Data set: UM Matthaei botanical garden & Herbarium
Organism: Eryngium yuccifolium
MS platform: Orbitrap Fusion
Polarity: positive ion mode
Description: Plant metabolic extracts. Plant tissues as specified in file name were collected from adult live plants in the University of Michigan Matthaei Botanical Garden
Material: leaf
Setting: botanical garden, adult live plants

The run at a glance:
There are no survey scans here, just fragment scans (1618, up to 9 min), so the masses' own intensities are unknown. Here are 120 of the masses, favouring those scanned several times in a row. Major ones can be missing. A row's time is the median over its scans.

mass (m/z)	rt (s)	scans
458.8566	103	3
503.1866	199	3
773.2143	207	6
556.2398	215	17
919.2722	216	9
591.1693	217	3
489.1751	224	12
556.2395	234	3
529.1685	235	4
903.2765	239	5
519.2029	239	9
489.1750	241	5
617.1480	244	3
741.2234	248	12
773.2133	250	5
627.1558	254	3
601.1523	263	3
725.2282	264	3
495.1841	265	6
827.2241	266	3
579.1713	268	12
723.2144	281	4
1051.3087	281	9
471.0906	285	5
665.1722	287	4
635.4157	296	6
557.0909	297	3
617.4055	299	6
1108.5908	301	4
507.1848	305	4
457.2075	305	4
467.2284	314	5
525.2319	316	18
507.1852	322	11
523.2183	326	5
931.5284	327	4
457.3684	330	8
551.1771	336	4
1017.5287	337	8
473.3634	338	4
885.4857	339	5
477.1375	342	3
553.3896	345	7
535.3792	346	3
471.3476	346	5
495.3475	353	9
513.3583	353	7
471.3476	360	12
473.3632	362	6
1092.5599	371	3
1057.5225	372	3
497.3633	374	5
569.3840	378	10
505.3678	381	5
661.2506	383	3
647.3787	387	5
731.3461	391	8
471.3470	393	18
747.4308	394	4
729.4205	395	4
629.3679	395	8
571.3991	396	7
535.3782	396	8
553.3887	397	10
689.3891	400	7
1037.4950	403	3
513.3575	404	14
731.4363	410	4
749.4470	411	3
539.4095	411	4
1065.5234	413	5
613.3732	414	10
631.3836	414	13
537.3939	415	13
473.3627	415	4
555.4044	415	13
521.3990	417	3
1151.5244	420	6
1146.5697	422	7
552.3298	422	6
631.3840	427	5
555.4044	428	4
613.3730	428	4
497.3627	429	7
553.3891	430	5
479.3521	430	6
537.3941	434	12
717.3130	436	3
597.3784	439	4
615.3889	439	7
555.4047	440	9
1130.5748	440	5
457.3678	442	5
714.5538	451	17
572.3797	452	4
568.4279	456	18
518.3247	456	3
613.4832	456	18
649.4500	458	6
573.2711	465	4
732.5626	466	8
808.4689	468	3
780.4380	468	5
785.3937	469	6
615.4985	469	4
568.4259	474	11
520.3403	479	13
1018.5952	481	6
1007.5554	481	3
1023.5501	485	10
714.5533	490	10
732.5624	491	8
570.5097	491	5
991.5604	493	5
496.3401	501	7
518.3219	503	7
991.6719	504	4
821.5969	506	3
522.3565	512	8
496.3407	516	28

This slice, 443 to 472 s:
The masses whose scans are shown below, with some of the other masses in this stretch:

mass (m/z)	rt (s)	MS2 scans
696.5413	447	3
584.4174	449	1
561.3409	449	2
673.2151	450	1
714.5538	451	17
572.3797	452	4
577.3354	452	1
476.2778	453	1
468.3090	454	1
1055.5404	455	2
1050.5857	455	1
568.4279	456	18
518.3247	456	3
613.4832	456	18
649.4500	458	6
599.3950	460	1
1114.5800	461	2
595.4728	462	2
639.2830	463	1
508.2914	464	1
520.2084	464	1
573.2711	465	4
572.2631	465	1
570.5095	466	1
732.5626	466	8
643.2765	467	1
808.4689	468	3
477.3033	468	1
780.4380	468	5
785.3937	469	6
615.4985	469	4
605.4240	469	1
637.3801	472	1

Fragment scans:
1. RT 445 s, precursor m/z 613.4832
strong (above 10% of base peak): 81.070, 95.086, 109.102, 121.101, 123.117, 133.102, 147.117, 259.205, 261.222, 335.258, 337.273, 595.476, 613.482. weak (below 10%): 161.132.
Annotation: Likely formula C39H64O5 ([M+H]+, ion C39H65O5+). (p = 0.97).
Peak formulas, by exact mass: 81.070 C6H9+ | 95.086 C7H11+ | 109.102 C8H13+ | 121.101 C9H13+ | 123.117 C9H15+ | 133.102 C10H13+ | 147.117 C11H15+ | 161.132 C12H17+ | 261.222 C18H29O+ | 335.258 C21H35O3+ | 595.476 C39H63O4+ (H2O lost) | 613.482 C39H65O5+ precursor

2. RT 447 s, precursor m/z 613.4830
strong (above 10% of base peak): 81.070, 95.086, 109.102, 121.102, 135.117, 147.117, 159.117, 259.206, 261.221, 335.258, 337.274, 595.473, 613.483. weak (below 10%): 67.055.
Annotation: Likely formula C39H64O5 ([M+H]+, ion C39H65O5+). (p = 0.97). Likely class: Glycerolipids.
Peak formulas, by exact mass: 67.055 C5H7+ | 81.070 C6H9+ | 95.086 C7H11+ | 109.102 C8H13+ | 121.102 C9H13+ | 135.117 C10H15+ | 147.117 C11H15+ | 159.117 C12H15+ | 259.206 C18H27O+ | 261.221 C18H29O+ | 335.258 C21H35O3+ | 337.274 C21H37O3+ | 595.473 C39H63O4+ (H2O lost) | 613.483 C39H65O5+ precursor

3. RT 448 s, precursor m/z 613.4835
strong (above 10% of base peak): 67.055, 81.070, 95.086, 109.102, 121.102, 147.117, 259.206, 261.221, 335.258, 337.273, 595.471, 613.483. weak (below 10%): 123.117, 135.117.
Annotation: Ion formula C39H65O5+; adduct and structure open. (p = 1.00).
Peak formulas, by exact mass: 67.055 C5H7+ | 81.070 C6H9+ | 95.086 C7H11+ | 109.102 C8H13+ | 121.102 C9H13+ | 123.117 C9H15+ | 135.117 C10H15+ | 147.117 C11H15+ | 259.206 C18H27O+ | 261.221 C18H29O+ | 613.483 C39H65O5+ precursor

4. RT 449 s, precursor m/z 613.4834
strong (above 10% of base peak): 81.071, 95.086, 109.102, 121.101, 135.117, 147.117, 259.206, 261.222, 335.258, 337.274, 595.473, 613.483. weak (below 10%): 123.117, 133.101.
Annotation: Likely formula C39H64O5 ([M+H]+, ion C39H65O5+). (p = 0.98). Likely class: Glycerolipids.
Peak formulas, by exact mass: 81.071 C6H9+ | 95.086 C7H11+ | 109.102 C8H13+ | 121.101 C9H13+ | 123.117 C9H15+ | 133.101 C10H13+ | 135.117 C10H15+ | 147.117 C11H15+ | 259.206 C18H27O+ | 261.222 C18H29O+ | 335.258 C21H35O3+ | 337.274 C21H37O3+ | 595.473 C39H63O4+ (H2O lost) | 613.483 C39H65O5+ precursor

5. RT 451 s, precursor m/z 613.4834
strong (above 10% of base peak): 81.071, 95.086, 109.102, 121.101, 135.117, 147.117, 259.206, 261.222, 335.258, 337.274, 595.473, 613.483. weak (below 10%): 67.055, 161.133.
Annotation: Likely formula C39H64O5 ([M+H]+, ion C39H65O5+). (p = 0.98). Likely class: Glycerolipids.
Peak formulas, by exact mass: 67.055 C5H7+ | 81.071 C6H9+ | 95.086 C7H11+ | 109.102 C8H13+ | 121.101 C9H13+ | 135.117 C10H15+ | 147.117 C11H15+ | 161.133 C12H17+ | 259.206 C18H27O+ | 261.222 C18H29O+ | 335.258 C21H35O3+ | 337.274 C21H37O3+ | 595.473 C39H63O4+ (H2O lost) | 613.483 C39H65O5+ precursor

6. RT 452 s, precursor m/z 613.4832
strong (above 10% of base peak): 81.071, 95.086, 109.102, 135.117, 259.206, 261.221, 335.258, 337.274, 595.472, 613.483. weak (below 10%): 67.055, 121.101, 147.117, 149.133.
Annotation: Ion formula C39H65O5+; adduct and structure open. (p = 1.00). Likely class: Glycerolipids.
Peak formulas, by exact mass: 67.055 C5H7+ | 81.071 C6H9+ | 95.086 C7H11+ | 109.102 C8H13+ | 121.101 C9H13+ | 135.117 C10H15+ | 147.117 C11H15+ | 149.133 C11H17+ | 259.206 C18H27O+ | 261.221 C18H29O+ | 335.258 C21H35O3+ | 337.274 C21H37O3+ | 595.472 C39H63O4+ (H2O lost) | 613.483 C39H65O5+ precursor

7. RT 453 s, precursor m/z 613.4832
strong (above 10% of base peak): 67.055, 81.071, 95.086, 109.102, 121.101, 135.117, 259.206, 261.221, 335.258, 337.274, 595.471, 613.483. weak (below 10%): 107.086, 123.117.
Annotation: Ion formula C39H65O5+; adduct and structure open. (p = 1.00). Likely class: Glycerolipids.
Peak formulas, by exact mass: 67.055 C5H7+ | 81.071 C6H9+ | 95.086 C7H11+ | 107.086 C8H11+ | 109.102 C8H13+ | 121.101 C9H13+ | 123.117 C9H15+ | 135.117 C10H15+ | 259.206 C18H27O+ | 261.221 C18H29O+ | 335.258 C21H35O3+ | 337.274 C21H37O3+ | 613.483 C39H65O5+ precursor

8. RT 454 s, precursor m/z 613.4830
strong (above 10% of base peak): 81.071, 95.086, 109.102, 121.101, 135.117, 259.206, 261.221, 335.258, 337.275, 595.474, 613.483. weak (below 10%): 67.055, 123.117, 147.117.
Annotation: Ion formula C39H65O5+; adduct and structure open. (p = 1.00).
Peak formulas, by exact mass: 67.055 C5H7+ | 81.071 C6H9+ | 95.086 C7H11+ | 109.102 C8H13+ | 121.101 C9H13+ | 123.117 C9H15+ | 135.117 C10H15+ | 147.117 C11H15+ | 259.206 C18H27O+ | 261.221 C18H29O+ | 335.258 C21H35O3+ | 337.275 C21H37O3+ | 595.474 C39H63O4+ (H2O lost) | 613.483 C39H65O5+ precursor

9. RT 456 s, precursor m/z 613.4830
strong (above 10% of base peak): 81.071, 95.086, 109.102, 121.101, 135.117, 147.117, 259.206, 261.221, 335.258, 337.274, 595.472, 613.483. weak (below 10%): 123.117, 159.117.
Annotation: Ion formula C39H65O5+; adduct and structure open. (p = 1.00). Likely class: Glycerolipids.
Peak formulas, by exact mass: 81.071 C6H9+ | 95.086 C7H11+ | 109.102 C8H13+ | 121.101 C9H13+ | 123.117 C9H15+ | 135.117 C10H15+ | 147.117 C11H15+ | 159.117 C12H15+ | 259.206 C18H27O+ | 261.221 C18H29O+ | 335.258 C21H35O3+ | 337.274 C21H37O3+ | 595.472 C39H63O4+ (H2O lost) | 613.483 C39H65O5+ precursor

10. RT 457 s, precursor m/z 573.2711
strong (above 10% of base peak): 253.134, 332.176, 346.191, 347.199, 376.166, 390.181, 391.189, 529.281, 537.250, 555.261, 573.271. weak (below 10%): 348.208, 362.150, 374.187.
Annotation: Likely formula C32H36N4O6 ([M+H]+, ion C32H37N4O6+). (p = 0.77).
Peak formulas, by exact mass: 253.134 C16H17N2O+ | 332.176 C21H22N3O+ | 346.191 C22H24N3O+ | 347.199 C22H25N3O+• | 348.208 C22H26N3O+ | 362.150 C21H20N3O3+ | 374.187 C23H24N3O2+ | 376.166 C22H22N3O3+ | 390.181 C23H24N3O3+ | 391.189 C23H25N3O3+• | 529.281 C31H37N4O4+ (CO2 lost) | 537.250 C32H33N4O4+ (2 H2O lost) | 555.261 C32H35N4O5+ (H2O lost) | 573.271 C32H37N4O6+ precursor

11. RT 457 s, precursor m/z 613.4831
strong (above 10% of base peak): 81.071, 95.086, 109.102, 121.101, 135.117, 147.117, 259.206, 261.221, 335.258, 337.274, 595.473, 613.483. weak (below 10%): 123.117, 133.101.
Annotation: Ion formula C39H65O5+; adduct and structure open. (p = 1.00). Likely class: Glycerolipids.
Peak formulas, by exact mass: 81.071 C6H9+ | 95.086 C7H11+ | 109.102 C8H13+ | 121.101 C9H13+ | 123.117 C9H15+ | 133.101 C10H13+ | 135.117 C10H15+ | 147.117 C11H15+ | 259.206 C18H27O+ | 261.221 C18H29O+ | 335.258 C21H35O3+ | 337.274 C21H37O3+ | 595.473 C39H63O4+ (H2O lost) | 613.483 C39H65O5+ precursor

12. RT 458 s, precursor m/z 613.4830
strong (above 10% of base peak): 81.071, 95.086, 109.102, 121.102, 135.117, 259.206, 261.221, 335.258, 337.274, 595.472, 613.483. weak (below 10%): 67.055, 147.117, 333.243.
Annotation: Ion formula C39H65O5+; adduct and structure open. (p = 1.00).
Peak formulas, by exact mass: 67.055 C5H7+ | 81.071 C6H9+ | 95.086 C7H11+ | 109.102 C8H13+ | 121.102 C9H13+ | 135.117 C10H15+ | 147.117 C11H15+ | 259.206 C18H27O+ | 261.221 C18H29O+ | 333.243 C21H33O3+ | 335.258 C21H35O3+ | 337.274 C21H37O3+ | 595.472 C39H63O4+ (H2O lost) | 613.483 C39H65O5+ precursor

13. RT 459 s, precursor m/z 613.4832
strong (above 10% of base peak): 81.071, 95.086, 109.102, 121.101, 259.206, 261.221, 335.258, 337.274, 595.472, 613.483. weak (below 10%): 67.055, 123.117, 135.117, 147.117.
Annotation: Ion formula C39H65O5+; adduct and structure open. (p = 1.00).
Peak formulas, by exact mass: 67.055 C5H7+ | 81.071 C6H9+ | 95.086 C7H11+ | 109.102 C8H13+ | 121.101 C9H13+ | 123.117 C9H15+ | 135.117 C10H15+ | 147.117 C11H15+ | 259.206 C18H27O+ | 261.221 C18H29O+ | 335.258 C21H35O3+ | 337.274 C21H37O3+ | 595.472 C39H63O4+ (H2O lost) | 613.483 C39H65O5+ precursor

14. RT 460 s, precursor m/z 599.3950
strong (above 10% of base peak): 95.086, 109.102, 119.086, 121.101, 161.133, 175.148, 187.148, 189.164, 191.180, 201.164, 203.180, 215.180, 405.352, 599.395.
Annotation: [M+H-2H2O]+ of C36H58O9; a weak lead is soyasapogenol B 3-O-beta-glucuronide, CC1(C)CC(O)C2(C)CCC3(C)C(=CCC4C5(C)CCC(OC6OC(C(=O)O)C(O)C(O)C6O)C(C)(CO)C5CCC43C)C2C1 or something close to it. (p = 0.50).
Chance of each structure for C36H58O9 [M+H-2H2O]+: 24% soyasapogenol B 3-O-beta-glucuronide, CC1(C)CC(O)C2(C)CCC3(C)C(=CCC4C5(C)CCC(OC6OC(C(=O)O)C(O)C(O)C6O)C(C)(CO)C5CCC43C)C2C1 | 76% not listed
Peak formulas, by exact mass: 95.086 C7H11+ | 109.102 C8H13+ | 119.086 C9H11+ | 121.101 C9H13+ | 161.133 C12H17+ | 175.148 C13H19+ | 187.148 C14H19+ | 189.164 C14H21+ | 191.180 C14H23+ | 201.164 C15H21+ | 203.180 C15H23+ | 215.180 C16H23+ | 405.352 C30H45+ | 599.395 C36H55O7+ precursor

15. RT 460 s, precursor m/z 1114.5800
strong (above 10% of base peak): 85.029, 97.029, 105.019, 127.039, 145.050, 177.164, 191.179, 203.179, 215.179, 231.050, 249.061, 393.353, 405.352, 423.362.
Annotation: Best ion formula, uncertain: C55H88NO22+. (p = 0.51).
Peak formulas, by exact mass: 85.029 C4H5O2+ | 97.029 C5H5O2+ | 105.019 C3H5O4+ | 127.039 C6H7O3+ | 145.050 C6H9O4+ | 177.164 C13H21+ | 191.179 C14H23+ | 203.179 C15H23+ | 215.179 C16H23+ | 231.050 C9H11O7+ | 249.061 C9H13O8+ | 393.353 C29H45+ | 405.352 C30H45+ | 423.362 C30H47O+

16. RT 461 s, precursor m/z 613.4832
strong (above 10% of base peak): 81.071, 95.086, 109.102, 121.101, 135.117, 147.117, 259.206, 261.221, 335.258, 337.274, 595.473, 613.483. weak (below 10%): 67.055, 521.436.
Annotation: Ion formula C39H65O5+; adduct and structure open. (p = 1.00). Likely class: Glycerolipids.
Peak formulas, by exact mass: 67.055 C5H7+ | 81.071 C6H9+ | 95.086 C7H11+ | 109.102 C8H13+ | 121.101 C9H13+ | 135.117 C10H15+ | 147.117 C11H15+ | 259.206 C18H27O+ | 261.221 C18H29O+ | 335.258 C21H35O3+ | 337.274 C21H37O3+ | 521.436 C36H57O2+ (C3H8O3 lost) | 595.473 C39H63O4+ (H2O lost) | 613.483 C39H65O5+ precursor

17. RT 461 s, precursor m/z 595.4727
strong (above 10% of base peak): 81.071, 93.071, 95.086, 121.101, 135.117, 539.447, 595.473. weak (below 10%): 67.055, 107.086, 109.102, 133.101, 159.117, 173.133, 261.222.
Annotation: Ion formula C39H63O4+; adduct and structure open. (p = 1.00). Likely class: Glycerolipids.
Peak formulas, by exact mass: 67.055 C5H7+ | 81.071 C6H9+ | 93.071 C7H9+ | 95.086 C7H11+ | 107.086 C8H11+ | 109.102 C8H13+ | 121.101 C9H13+ | 133.101 C10H13+ | 135.117 C10H15+ | 159.117 C12H15+ | 173.133 C13H17+ | 261.222 C18H29O+ | 539.447 C36H59O3+ (C3H4O lost) | 595.473 C39H63O4+ precursor

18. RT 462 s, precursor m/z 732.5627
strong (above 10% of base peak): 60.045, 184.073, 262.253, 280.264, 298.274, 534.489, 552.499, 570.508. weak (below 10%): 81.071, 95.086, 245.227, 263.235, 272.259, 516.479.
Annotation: Likely formula C40H77NO10 ([M+H]+, ion C40H78NO10+). (p = 0.99). Likely class: Sphingolipids.
Peak formulas, by exact mass: 60.045 C2H6NO+ | 81.071 C6H9+ | 95.086 C7H11+ | 245.227 C18H29+ | 262.253 C18H32N+ | 272.259 C16H34NO2+ | 280.264 C18H34NO+ | 298.274 C18H36NO2+ | 534.489 C34H64NO3+ | 552.499 C34H66NO4+

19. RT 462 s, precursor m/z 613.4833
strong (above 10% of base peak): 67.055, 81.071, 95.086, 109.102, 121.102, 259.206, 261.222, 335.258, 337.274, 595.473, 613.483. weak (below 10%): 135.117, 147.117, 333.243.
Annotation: Ion formula C39H65O5+; adduct and structure open. (p = 1.00). Likely class: Glycerolipids.
Peak formulas, by exact mass: 67.055 C5H7+ | 81.071 C6H9+ | 95.086 C7H11+ | 109.102 C8H13+ | 121.102 C9H13+ | 135.117 C10H15+ | 147.117 C11H15+ | 259.206 C18H27O+ | 261.222 C18H29O+ | 333.243 C21H33O3+ | 335.258 C21H35O3+ | 337.274 C21H37O3+ | 595.473 C39H63O4+ (H2O lost) | 613.483 C39H65O5+ precursor

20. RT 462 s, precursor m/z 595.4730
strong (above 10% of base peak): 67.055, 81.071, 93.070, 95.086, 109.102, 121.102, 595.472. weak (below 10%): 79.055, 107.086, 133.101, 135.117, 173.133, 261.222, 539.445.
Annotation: Ion formula C39H63O4+; adduct and structure open. (p = 1.00). Likely class: Glycerolipids.
Peak formulas, by exact mass: 67.055 C5H7+ | 79.055 C6H7+ | 81.071 C6H9+ | 93.070 C7H9+ | 95.086 C7H11+ | 107.086 C8H11+ | 109.102 C8H13+ | 121.102 C9H13+ | 133.101 C10H13+ | 135.117 C10H15+ | 173.133 C13H17+ | 261.222 C18H29O+ | 595.472 C39H63O4+ precursor

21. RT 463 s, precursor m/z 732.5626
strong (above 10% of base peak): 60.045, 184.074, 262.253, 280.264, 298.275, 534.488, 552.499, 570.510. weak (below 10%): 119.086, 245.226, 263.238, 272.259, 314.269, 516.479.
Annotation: Likely formula C40H77NO10 ([M+H]+, ion C40H78NO10+). (p = 0.99). Likely class: Sphingolipids.
Peak formulas, by exact mass: 60.045 C2H6NO+ | 262.253 C18H32N+ | 263.238 C18H31O+ | 272.259 C16H34NO2+ | 280.264 C18H34NO+ | 298.275 C18H36NO2+ | 314.269 C18H36NO3+ | 534.488 C34H64NO3+ | 552.499 C34H66NO4+ | 570.510 C34H68NO5+

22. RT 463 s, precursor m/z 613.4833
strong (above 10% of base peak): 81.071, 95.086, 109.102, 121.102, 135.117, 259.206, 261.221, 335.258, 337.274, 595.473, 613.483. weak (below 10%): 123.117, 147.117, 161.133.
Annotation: Ion formula C39H65O5+; adduct and structure open. (p = 1.00). Likely class: Glycerolipids.
Peak formulas, by exact mass: 81.071 C6H9+ | 95.086 C7H11+ | 109.102 C8H13+ | 121.102 C9H13+ | 123.117 C9H15+ | 135.117 C10H15+ | 147.117 C11H15+ | 161.133 C12H17+ | 259.206 C18H27O+ | 261.221 C18H29O+ | 335.258 C21H35O3+ | 337.274 C21H37O3+ | 595.473 C39H63O4+ (H2O lost) | 613.483 C39H65O5+ precursor

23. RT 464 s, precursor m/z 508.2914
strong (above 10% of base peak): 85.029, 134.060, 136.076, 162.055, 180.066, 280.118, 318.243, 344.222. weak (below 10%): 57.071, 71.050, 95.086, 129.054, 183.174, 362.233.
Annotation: Likely formula C27H41NO8 ([M+H]+, ion C27H42NO8+). (p = 0.93).
Chance of each structure for C27H41NO8 [M+H]+: 19% CCCCCCCCCCCC(=O)NC(=Cc1ccc(OC2OC(C)C(O)C(O)C2O)cc1)C(=O)O (in silico) | 81% not listed
Peak formulas, by exact mass: 57.071 C4H9+ | 71.050 C4H7O+ | 85.029 C4H5O2+ | 95.086 C7H11+ | 129.054 C6H9O3+ | 134.060 C8H8NO+ | 136.076 C8H10NO+ | 162.055 C9H8NO2+ | 180.066 C9H10NO3+ | 183.174 C12H23O+ | 280.118 C14H18NO5+ | 318.243 C20H32NO2+ | 344.222 C21H30NO3+ | 362.233 C21H32NO4+

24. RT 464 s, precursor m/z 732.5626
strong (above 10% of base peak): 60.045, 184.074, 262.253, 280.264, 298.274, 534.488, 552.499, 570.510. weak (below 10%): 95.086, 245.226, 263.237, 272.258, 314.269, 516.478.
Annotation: Likely formula C40H77NO10 ([M+H]+, ion C40H78NO10+). (p = 0.99). Likely class: Sphingolipids.
Peak formulas, by exact mass: 60.045 C2H6NO+ | 245.226 C18H29+ | 263.237 C18H31O+ | 272.258 C16H34NO2+ | 280.264 C18H34NO+ | 298.274 C18H36NO2+ | 534.488 C34H64NO3+ | 552.499 C34H66NO4+ | 570.510 C34H68NO5+

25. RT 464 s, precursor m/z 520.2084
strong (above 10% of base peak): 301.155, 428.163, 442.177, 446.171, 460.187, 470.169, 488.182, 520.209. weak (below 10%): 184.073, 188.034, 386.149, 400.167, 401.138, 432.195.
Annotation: Best ion formula, uncertain: C28H30N3O7+. (p = 0.51).
Peak formulas, by exact mass: 188.034 C10H6NO3+ | 301.155 C17H21N2O3+ | 400.167 C24H22N3O3+ | 428.163 C25H22N3O4+ (C3H8O3 lost) | 442.177 C26H24N3O4+ (C2H6O3 lost) | 446.171 C25H24N3O5+ (C3H6O2 lost) | 460.187 C26H26N3O5+ (C2H4O2 lost) | 488.182 C27H26N3O6+ (CH4O lost) | 520.209 C28H30N3O7+ precursor

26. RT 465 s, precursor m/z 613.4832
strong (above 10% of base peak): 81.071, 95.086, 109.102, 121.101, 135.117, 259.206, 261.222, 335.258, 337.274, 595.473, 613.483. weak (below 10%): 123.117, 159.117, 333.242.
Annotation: Ion formula C39H65O5+; adduct and structure open. (p = 1.00). Likely class: Glycerolipids.
Peak formulas, by exact mass: 81.071 C6H9+ | 95.086 C7H11+ | 109.102 C8H13+ | 121.101 C9H13+ | 123.117 C9H15+ | 135.117 C10H15+ | 159.117 C12H15+ | 259.206 C18H27O+ | 261.222 C18H29O+ | 333.242 C21H33O3+ | 335.258 C21H35O3+ | 337.274 C21H37O3+ | 595.473 C39H63O4+ (H2O lost) | 613.483 C39H65O5+ precursor

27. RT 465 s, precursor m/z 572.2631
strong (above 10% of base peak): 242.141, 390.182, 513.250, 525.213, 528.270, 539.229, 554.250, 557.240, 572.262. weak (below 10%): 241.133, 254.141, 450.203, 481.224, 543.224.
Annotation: Unknown.

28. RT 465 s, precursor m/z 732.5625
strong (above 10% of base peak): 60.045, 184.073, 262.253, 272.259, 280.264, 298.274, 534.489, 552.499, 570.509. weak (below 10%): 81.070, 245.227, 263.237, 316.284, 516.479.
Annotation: Likely formula C40H77NO10 ([M+H]+, ion C40H78NO10+). (p = 0.99). Likely class: Sphingolipids.
Peak formulas, by exact mass: 60.045 C2H6NO+ | 245.227 C18H29+ | 262.253 C18H32N+ | 263.237 C18H31O+ | 272.259 C16H34NO2+ | 280.264 C18H34NO+ | 298.274 C18H36NO2+ | 534.489 C34H64NO3+ | 552.499 C34H66NO4+ | 570.509 C34H68NO5+

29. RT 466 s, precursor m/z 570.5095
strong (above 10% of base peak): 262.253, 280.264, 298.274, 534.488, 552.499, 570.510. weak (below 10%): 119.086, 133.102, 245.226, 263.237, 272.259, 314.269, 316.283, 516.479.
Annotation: Ion formula C34H68NO5+; adduct and structure open. (p = 1.00).
Peak formulas, by exact mass: 119.086 C9H11+ | 245.226 C18H29+ | 262.253 C18H32N+ | 263.237 C18H31O+ | 272.259 C16H34NO2+ | 280.264 C18H34NO+ | 298.274 C18H36NO2+ | 516.479 C34H62NO2+ (3 H2O lost) | 534.488 C34H64NO3+ (2 H2O lost) | 552.499 C34H66NO4+ (H2O lost) | 570.510 C34H68NO5+ precursor

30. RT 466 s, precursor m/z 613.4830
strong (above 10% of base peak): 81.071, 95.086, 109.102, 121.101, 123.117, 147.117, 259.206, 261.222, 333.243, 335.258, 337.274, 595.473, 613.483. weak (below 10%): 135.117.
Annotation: Ion formula C39H65O5+; adduct and structure open. (p = 1.00). Likely class: Glycerolipids.
Peak formulas, by exact mass: 81.071 C6H9+ | 95.086 C7H11+ | 109.102 C8H13+ | 121.101 C9H13+ | 123.117 C9H15+ | 135.117 C10H15+ | 147.117 C11H15+ | 259.206 C18H27O+ | 261.222 C18H29O+ | 333.243 C21H33O3+ | 335.258 C21H35O3+ | 337.274 C21H37O3+ | 595.473 C39H63O4+ (H2O lost) | 613.483 C39H65O5+ precursor

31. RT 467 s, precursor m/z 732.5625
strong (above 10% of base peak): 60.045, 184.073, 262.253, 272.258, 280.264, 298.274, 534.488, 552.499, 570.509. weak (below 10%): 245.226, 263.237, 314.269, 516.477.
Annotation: Likely formula C40H77NO10 ([M+H]+, ion C40H78NO10+). (p = 0.99). Likely class: Sphingolipids.
Peak formulas, by exact mass: 60.045 C2H6NO+ | 245.226 C18H29+ | 262.253 C18H32N+ | 263.237 C18H31O+ | 272.258 C16H34NO2+ | 280.264 C18H34NO+ | 298.274 C18H36NO2+ | 534.488 C34H64NO3+ | 552.499 C34H66NO4+ | 570.509 C34H68NO5+

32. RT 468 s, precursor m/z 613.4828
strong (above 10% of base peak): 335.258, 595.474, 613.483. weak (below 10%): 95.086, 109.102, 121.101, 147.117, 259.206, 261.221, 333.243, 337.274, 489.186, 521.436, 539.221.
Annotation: Ion formula C39H65O5+; adduct and structure open. (p = 1.00). Likely class: Glycerolipids.
Peak formulas, by exact mass: 95.086 C7H11+ | 109.102 C8H13+ | 121.101 C9H13+ | 147.117 C11H15+ | 259.206 C18H27O+ | 261.221 C18H29O+ | 333.243 C21H33O3+ | 335.258 C21H35O3+ | 337.274 C21H37O3+ | 521.436 C36H57O2+ (C3H8O3 lost) | 595.474 C39H63O4+ (H2O lost) | 613.483 C39H65O5+ precursor

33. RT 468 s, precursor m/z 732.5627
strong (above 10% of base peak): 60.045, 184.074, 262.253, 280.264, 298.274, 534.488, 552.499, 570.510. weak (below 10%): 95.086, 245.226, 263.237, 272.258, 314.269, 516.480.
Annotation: Likely formula C40H77NO10 ([M+H]+, ion C40H78NO10+). (p = 0.99). Likely class: Sphingolipids.
Peak formulas, by exact mass: 60.045 C2H6NO+ | 245.226 C18H29+ | 262.253 C18H32N+ | 263.237 C18H31O+ | 272.258 C16H34NO2+ | 280.264 C18H34NO+ | 298.274 C18H36NO2+ | 314.269 C18H36NO3+ | 534.488 C34H64NO3+ | 552.499 C34H66NO4+ | 570.510 C34H68NO5+

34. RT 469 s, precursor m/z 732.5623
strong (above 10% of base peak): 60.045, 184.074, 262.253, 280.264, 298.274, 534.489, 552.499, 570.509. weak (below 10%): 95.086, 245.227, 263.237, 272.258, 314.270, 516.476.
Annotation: Likely formula C40H77NO10 ([M+H]+, ion C40H78NO10+). (p = 0.99). Likely class: Sphingolipids.
Peak formulas, by exact mass: 60.045 C2H6NO+ | 245.227 C18H29+ | 262.253 C18H32N+ | 263.237 C18H31O+ | 272.258 C16H34NO2+ | 280.264 C18H34NO+ | 298.274 C18H36NO2+ | 534.489 C34H64NO3+ | 552.499 C34H66NO4+ | 570.509 C34H68NO5+

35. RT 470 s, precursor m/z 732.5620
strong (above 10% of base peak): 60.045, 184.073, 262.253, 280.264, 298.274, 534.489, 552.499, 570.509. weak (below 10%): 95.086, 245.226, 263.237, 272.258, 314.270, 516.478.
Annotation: Likely formula C40H77NO10 ([M+H]+, ion C40H78NO10+). (p = 0.99).
Peak formulas, by exact mass: 60.045 C2H6NO+ | 245.226 C18H29+ | 262.253 C18H32N+ | 263.237 C18H31O+ | 280.264 C18H34NO+ | 298.274 C18H36NO2+ | 314.270 C18H36NO3+ | 534.489 C34H64NO3+ | 552.499 C34H66NO4+ | 570.509 C34H68NO5+

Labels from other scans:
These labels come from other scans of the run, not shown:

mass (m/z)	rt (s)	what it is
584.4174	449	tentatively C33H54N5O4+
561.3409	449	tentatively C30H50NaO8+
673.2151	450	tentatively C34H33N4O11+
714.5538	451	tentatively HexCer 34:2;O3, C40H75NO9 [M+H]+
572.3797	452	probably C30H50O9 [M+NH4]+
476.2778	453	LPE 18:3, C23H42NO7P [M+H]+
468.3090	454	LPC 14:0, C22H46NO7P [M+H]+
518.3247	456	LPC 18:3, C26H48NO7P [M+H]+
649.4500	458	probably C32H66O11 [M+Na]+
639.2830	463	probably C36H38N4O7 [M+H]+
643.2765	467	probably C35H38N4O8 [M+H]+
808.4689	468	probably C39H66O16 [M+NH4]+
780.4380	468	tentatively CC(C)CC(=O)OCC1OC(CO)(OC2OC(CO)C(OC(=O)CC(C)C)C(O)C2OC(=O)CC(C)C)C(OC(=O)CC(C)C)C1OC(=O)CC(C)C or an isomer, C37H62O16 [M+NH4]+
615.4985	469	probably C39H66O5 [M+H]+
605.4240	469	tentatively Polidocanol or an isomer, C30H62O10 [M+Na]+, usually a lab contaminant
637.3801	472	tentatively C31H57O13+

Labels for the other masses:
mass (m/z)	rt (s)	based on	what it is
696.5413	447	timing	probably [M+H-H2O]+ of the molecule that gives 714.5538 (tentatively HexCer 34:2;O3)
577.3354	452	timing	probably [M+Na]+ of the molecule that gives 572.3797 (C30H50O9)
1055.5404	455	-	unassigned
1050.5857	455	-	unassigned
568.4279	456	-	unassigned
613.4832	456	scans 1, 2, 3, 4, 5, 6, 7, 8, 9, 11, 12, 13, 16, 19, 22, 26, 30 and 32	probably C39H64O5 [M+H]+
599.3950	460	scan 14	tentatively soyasapogenol B 3-O-beta-glucuronide or an isomer, C36H58O9 [M+H-2H2O]+
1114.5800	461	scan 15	tentatively C55H88NO22+
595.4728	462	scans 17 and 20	C39H63O4+
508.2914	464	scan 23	probably C27H41NO8 [M+H]+
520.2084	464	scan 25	tentatively C28H30N3O7+
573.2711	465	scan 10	probably C32H36N4O6 [M+H]+
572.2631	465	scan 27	unassigned
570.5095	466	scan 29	C34H68NO5+
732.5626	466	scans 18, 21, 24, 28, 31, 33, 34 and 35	probably C40H77NO10 [M+H]+
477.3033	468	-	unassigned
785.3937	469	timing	probably [M+Na]+ of the molecule that gives 780.4380 (C37H62O16)

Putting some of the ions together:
- At 451 s, 2 masses probably come from one molecule, tentatively HexCer 34:2;O3 (C40H75NO9): 714.5538 [M+H]+ and 696.5413 [M+H-H2O]+.
- At 452 s, 2 masses probably come from one molecule, C30H50O9: 572.3797 [M+NH4]+ and 577.3354 [M+Na]+.
- At 468 s, 2 masses probably come from one molecule, tentatively CC(C)CC(=O)OCC1OC(CO)(OC2OC(CO)C(OC(=O)CC(C)C)C(O)C2OC(=O)CC(C)C)C(OC(=O)CC(C)C)C1OC(=O)CC(C)C or an isomer (C37H62O16): 780.4380 [M+NH4]+ and 785.3937 [M+Na]+.